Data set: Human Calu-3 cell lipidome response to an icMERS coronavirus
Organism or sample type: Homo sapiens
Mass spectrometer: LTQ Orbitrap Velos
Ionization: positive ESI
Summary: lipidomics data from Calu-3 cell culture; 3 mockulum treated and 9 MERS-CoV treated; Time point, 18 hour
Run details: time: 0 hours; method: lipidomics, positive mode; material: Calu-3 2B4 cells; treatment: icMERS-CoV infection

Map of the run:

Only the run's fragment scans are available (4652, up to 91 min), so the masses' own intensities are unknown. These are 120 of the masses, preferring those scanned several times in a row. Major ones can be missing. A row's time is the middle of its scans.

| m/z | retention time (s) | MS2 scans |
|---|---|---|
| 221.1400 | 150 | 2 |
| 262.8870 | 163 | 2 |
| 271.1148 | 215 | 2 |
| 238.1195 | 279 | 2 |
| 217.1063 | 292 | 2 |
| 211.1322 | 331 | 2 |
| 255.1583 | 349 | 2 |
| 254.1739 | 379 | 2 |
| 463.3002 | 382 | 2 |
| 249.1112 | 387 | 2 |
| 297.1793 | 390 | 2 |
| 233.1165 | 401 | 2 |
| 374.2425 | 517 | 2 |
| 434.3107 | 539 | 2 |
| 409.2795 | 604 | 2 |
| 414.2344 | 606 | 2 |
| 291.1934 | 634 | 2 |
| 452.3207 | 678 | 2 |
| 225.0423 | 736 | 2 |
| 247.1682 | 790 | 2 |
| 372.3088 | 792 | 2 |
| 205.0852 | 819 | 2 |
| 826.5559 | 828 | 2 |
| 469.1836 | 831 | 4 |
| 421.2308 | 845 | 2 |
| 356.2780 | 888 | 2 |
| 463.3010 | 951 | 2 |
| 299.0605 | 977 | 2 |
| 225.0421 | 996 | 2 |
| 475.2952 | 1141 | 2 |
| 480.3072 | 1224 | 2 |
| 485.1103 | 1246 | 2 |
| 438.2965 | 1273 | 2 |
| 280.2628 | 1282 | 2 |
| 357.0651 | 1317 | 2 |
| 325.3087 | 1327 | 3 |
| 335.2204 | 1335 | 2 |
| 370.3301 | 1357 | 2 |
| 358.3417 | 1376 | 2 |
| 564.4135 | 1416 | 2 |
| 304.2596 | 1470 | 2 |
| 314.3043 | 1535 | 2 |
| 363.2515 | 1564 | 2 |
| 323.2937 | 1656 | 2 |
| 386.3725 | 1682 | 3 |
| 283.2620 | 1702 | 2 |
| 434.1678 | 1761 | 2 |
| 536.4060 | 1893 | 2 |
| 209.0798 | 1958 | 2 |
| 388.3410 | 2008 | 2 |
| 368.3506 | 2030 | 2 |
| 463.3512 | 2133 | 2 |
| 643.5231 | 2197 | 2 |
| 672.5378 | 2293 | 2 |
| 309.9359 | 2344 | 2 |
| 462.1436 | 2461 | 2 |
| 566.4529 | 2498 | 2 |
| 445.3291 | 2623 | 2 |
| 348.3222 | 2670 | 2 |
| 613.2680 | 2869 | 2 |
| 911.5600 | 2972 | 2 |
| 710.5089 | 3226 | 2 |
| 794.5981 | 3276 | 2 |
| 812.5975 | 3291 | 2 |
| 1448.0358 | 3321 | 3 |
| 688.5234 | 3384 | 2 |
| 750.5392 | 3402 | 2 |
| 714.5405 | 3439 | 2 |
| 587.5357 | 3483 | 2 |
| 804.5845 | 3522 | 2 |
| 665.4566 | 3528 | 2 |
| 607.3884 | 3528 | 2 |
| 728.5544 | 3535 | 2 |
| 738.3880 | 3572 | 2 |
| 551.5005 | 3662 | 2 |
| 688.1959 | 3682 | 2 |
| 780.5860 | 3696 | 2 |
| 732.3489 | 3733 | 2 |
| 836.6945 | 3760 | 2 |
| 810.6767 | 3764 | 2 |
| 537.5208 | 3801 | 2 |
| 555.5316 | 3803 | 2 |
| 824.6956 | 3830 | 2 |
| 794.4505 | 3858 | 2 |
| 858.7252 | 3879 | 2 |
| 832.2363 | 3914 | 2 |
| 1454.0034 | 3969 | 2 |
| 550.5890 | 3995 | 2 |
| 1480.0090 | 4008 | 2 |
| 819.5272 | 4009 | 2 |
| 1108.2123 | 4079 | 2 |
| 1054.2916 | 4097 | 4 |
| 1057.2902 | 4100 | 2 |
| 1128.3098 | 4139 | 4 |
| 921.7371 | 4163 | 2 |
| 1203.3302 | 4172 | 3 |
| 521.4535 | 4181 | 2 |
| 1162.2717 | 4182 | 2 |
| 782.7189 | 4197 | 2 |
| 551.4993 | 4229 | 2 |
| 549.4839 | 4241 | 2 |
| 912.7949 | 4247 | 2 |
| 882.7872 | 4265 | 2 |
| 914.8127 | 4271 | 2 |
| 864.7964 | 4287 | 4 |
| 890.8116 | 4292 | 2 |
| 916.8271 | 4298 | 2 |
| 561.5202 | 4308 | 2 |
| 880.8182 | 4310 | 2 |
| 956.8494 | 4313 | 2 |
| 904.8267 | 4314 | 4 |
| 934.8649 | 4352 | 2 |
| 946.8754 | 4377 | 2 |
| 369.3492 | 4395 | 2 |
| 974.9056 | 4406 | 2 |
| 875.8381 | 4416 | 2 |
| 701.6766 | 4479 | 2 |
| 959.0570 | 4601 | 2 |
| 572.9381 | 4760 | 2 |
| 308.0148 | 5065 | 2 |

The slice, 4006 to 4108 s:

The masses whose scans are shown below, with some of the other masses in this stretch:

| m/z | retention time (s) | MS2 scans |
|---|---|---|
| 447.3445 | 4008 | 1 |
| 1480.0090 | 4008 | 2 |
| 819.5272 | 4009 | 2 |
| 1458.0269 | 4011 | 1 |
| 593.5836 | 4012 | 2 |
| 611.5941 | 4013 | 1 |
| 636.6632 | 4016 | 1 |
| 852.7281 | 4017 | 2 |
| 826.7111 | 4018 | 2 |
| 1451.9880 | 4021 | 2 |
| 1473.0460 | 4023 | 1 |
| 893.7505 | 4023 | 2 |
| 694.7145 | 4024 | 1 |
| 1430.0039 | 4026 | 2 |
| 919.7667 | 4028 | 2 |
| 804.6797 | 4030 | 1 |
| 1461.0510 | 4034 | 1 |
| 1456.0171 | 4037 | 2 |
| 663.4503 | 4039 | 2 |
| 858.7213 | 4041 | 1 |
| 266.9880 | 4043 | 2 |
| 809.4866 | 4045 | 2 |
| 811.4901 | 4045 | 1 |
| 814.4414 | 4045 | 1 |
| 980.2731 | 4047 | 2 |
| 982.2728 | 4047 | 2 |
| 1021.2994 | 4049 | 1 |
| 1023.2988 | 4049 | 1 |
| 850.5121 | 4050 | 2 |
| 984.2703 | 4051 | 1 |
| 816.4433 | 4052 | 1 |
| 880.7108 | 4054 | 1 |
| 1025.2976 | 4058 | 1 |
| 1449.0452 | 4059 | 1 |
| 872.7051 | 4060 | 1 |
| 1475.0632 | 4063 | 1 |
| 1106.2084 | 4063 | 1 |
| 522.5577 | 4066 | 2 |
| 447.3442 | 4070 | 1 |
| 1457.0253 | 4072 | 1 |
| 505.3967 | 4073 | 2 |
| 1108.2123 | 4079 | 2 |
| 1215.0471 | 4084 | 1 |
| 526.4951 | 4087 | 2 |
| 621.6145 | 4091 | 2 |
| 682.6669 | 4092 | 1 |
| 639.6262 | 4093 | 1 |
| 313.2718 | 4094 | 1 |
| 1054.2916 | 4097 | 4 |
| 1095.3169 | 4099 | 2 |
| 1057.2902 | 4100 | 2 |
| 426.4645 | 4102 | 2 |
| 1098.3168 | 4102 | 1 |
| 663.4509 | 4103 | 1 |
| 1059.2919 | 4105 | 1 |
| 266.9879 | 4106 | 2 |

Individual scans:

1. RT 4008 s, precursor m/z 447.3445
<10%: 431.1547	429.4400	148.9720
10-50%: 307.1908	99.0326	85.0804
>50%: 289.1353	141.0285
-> Best ion formula, uncertain: C28H47O4+. This scan alone may not settle the call. Some main peaks are unassigned, so the spectrum may be mixed.

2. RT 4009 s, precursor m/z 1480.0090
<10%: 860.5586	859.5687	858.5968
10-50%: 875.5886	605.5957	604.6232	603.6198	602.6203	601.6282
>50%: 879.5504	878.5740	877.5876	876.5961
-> Best ion formula, uncertain: C81H148NaO17P2+. What was isolated is the M+2 isotope of that ion.

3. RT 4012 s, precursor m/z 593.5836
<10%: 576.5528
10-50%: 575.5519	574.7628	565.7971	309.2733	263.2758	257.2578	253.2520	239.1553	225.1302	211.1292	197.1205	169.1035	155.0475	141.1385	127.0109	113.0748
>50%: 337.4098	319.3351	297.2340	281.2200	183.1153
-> Best ion formula, uncertain: C39H77O3+. This scan alone may not settle the call. Some main peaks are unassigned, so the spectrum may be mixed.

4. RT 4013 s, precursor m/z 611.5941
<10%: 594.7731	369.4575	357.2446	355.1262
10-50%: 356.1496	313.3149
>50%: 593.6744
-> Best ion formula, uncertain: C39H79O4+. Another ion of the same compound would help confirm this. Some main peaks are unassigned, so the spectrum may be mixed.

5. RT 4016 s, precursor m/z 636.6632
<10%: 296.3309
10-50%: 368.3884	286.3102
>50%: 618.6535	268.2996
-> [M+H]+ of C42H85NO2; a weak lead is N-[(2S,3R)-3-hydroxyoctadecan-2-yl]tetracosanamide, CCCCCCCCCCCCCCCCCCCCCCCC(=O)NC(C)C(O)CCCCCCCCCCCCCCC or something close to it.
Assigned peaks: m/z 268.2996 C18H38N+; m/z 286.3102 C18H40NO+; m/z 296.3309 C20H42N+; m/z 368.3884 C24H50NO+; m/z 618.6535 C42H84NO+

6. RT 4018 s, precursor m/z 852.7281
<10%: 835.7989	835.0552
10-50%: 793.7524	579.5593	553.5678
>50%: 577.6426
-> Best ion formula, uncertain: C51H98NO8+. This scan alone may not settle the call.

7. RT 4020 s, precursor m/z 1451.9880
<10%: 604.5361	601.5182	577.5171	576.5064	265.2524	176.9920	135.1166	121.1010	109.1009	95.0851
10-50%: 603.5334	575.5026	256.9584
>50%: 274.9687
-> Ion C79H146NaO17P2+, likely [M+Na]+ of C79H146O17P2; structure open. Likely class: Glycerophospholipids.
Assigned peaks: m/z 95.0851 C7H11+; m/z 176.9920 C3H7NaO5P+; m/z 256.9584 C3H8NaO8P2+; m/z 265.2524 C18H33O+; m/z 274.9687 C3H10NaO9P2+

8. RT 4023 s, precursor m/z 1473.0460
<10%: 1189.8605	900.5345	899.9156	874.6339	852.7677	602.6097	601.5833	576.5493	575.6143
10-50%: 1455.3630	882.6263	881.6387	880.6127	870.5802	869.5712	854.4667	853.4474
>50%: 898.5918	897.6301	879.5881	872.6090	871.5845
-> Best ion formula, uncertain: C81H152NO17P2+. Some main peaks are unassigned, so the spectrum may be mixed.

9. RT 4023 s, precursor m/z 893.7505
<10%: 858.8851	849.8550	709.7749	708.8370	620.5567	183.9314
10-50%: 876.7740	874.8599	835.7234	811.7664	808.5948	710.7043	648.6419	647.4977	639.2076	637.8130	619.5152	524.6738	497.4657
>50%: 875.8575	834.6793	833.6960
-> Best ion formula, uncertain: C53H101N2O8+. Another ion of the same compound would help confirm this.
Assigned peaks: m/z 497.4657 C30H61N2O3+; m/z 619.5152 C35H71O8+; m/z 620.5567 C39H74NO4+; m/z 833.6960 C50H93N2O7+; m/z 834.6793 C50H92NO8+; m/z 835.7234 C51H97NO7+•

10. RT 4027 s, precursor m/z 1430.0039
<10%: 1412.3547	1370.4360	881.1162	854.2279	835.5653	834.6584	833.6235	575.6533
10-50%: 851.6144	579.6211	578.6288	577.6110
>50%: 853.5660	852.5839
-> Best ion formula, uncertain: C79H147O17P2+. Another ion of the same compound would help confirm this. Some main peaks are unassigned, so the spectrum may be mixed.

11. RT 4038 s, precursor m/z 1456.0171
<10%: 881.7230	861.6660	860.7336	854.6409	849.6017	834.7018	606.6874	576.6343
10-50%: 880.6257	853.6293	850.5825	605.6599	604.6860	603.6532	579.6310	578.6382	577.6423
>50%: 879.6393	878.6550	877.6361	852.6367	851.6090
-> Best ion formula, uncertain: C81H149O17P2+. Another ion of the same compound would help confirm this. Some main peaks are unassigned, so the spectrum may be mixed.

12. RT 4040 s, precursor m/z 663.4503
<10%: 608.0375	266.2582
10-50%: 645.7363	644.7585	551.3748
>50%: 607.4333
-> The ion is C42H64O4P+. This scan alone may not settle the call.

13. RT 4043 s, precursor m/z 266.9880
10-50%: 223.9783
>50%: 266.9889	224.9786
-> Reads as inorganic or metal-containing ion.

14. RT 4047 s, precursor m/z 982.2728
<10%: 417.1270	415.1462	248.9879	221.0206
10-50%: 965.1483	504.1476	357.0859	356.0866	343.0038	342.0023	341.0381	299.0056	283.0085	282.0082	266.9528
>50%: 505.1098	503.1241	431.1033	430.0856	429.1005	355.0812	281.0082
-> Reads as siloxane background ion. This scan alone may not settle the call.

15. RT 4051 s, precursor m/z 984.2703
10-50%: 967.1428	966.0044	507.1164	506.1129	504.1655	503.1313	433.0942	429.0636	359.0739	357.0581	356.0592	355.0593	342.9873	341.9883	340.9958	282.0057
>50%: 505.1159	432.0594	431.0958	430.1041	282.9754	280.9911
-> Reads as siloxane background ion. This scan alone may not settle the call.

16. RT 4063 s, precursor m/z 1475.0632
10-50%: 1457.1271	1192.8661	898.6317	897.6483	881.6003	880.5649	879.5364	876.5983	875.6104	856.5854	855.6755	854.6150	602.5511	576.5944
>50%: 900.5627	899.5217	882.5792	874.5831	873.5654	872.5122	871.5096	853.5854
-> Best ion formula, uncertain: C81H154NO17P2+. Some main peaks are unassigned, so the spectrum may be mixed.

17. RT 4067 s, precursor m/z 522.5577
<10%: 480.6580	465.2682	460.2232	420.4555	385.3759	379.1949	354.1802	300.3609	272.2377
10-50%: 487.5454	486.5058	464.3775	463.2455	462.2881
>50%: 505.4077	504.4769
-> Best ion formula, uncertain: C35H72NO+. This scan alone may not settle the call.

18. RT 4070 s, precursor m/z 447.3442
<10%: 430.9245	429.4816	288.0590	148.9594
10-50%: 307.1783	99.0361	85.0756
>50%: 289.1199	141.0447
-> Best ion formula, uncertain: C28H47O4+. This scan alone may not settle the call. Some main peaks are unassigned, so the spectrum may be mixed.

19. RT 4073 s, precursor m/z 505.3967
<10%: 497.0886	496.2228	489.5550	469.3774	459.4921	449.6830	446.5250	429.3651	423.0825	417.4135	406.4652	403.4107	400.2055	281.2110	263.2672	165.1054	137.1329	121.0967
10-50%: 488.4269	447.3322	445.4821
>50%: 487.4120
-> Best ion formula, uncertain: C30H53N2O4+. This scan alone may not settle the call.

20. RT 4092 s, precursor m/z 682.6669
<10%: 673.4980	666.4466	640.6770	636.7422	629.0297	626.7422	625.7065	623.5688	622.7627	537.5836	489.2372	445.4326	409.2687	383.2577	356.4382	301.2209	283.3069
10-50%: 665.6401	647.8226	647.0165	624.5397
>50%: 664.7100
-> Best ion formula, uncertain: C43H88NO4+.

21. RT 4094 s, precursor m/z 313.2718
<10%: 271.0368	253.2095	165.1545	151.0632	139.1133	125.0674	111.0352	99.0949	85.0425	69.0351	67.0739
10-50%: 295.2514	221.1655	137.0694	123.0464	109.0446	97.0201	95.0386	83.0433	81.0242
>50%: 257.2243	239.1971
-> Best ion formula, uncertain: C19H37O3+. This scan alone may not settle the call. Some main peaks are unassigned, so the spectrum may be mixed.

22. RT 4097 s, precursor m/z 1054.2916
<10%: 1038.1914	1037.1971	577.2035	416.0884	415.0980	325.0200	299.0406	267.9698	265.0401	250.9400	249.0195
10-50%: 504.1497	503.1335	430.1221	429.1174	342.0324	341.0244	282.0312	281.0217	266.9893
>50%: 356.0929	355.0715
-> Reads as siloxane background ion. This scan alone may not settle the call.

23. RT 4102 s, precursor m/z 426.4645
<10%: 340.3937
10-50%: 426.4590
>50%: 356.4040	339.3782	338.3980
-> The ion is C28H60NO+. This scan alone may not settle the call. Some main peaks are unassigned, so the spectrum may be mixed.

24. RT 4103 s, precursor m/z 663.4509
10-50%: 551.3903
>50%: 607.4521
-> The ion is C42H64O4P+. This scan alone may not settle the call. Some main peaks are unassigned, so the spectrum may be mixed.

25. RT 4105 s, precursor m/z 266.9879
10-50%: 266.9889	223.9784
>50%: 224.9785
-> Reads as inorganic or metal-containing ion.

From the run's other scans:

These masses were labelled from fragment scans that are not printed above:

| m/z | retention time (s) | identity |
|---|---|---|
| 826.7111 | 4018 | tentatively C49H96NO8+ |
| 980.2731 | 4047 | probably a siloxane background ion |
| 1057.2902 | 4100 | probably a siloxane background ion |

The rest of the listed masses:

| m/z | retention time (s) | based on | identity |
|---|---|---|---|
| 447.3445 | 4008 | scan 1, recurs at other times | tentatively C28H47O4+ (the spectrum may be mixed) (perhaps background, or a peak's tail) |
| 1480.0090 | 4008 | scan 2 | perhaps an isotope peak of C81H148NaO17P2+ |
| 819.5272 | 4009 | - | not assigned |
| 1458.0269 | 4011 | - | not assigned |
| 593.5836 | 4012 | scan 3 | tentatively C39H77O3+ (the spectrum may be mixed) |
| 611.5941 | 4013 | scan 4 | tentatively C39H79O4+ (the spectrum may be mixed) |
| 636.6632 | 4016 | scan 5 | tentatively N-[(2S,3R)-3-hydroxyoctadecan-2-yl]tetracosanamide or an isomer, C42H85NO2 [M+H]+ |
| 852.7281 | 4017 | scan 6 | tentatively C51H98NO8+ |
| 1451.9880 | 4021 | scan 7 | probably C79H146O17P2 [M+Na]+ |
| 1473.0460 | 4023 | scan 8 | tentatively C81H152NO17P2+ (the spectrum may be mixed) |
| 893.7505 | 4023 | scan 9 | tentatively C53H101N2O8+ |
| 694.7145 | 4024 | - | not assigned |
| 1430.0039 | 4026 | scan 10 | tentatively C79H147O17P2+ (the spectrum may be mixed) |
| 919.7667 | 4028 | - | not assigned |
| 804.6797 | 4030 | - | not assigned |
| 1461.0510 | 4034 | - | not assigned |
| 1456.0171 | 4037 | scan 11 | tentatively C81H149O17P2+ (the spectrum may be mixed) |
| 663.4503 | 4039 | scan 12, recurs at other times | probably C42H64O4P+ (perhaps background, or a peak's tail) |
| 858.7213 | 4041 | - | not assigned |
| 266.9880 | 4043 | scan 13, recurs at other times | probably an inorganic or metal-containing ion (perhaps background, or a peak's tail) |
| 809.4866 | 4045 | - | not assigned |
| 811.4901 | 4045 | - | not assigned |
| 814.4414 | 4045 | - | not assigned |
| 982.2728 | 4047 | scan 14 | probably a siloxane background ion |
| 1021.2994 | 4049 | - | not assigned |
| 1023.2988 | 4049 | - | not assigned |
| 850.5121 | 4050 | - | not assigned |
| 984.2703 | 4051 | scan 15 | probably a siloxane background ion |
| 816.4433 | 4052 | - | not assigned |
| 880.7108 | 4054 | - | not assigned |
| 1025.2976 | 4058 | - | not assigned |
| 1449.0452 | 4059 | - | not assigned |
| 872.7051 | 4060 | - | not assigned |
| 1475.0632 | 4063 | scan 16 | tentatively C81H154NO17P2+ (the spectrum may be mixed) |
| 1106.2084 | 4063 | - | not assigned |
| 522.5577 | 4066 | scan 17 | tentatively C35H72NO+ |
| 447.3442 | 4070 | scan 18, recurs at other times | tentatively C28H47O4+ (the spectrum may be mixed) (perhaps background, or a peak's tail) |
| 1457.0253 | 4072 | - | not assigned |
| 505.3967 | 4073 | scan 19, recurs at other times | tentatively C30H53N2O4+ (perhaps background, or a peak's tail) |
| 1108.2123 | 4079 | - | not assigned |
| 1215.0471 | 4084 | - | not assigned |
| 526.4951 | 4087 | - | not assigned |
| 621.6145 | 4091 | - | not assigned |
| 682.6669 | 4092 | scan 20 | tentatively C43H88NO4+ |
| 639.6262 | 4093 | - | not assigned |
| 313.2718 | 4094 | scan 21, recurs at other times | tentatively C19H37O3+ (the spectrum may be mixed) (perhaps background, or a peak's tail) |
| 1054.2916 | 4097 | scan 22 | probably a siloxane background ion |
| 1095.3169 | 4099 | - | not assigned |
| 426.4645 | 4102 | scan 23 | probably C28H60NO+ (the spectrum may be mixed) |
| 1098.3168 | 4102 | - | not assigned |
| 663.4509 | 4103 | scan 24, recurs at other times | probably C42H64O4P+ (the spectrum may be mixed) (perhaps background, or a peak's tail) |
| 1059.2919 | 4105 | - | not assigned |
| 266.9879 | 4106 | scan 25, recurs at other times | probably an inorganic or metal-containing ion (perhaps background, or a peak's tail) |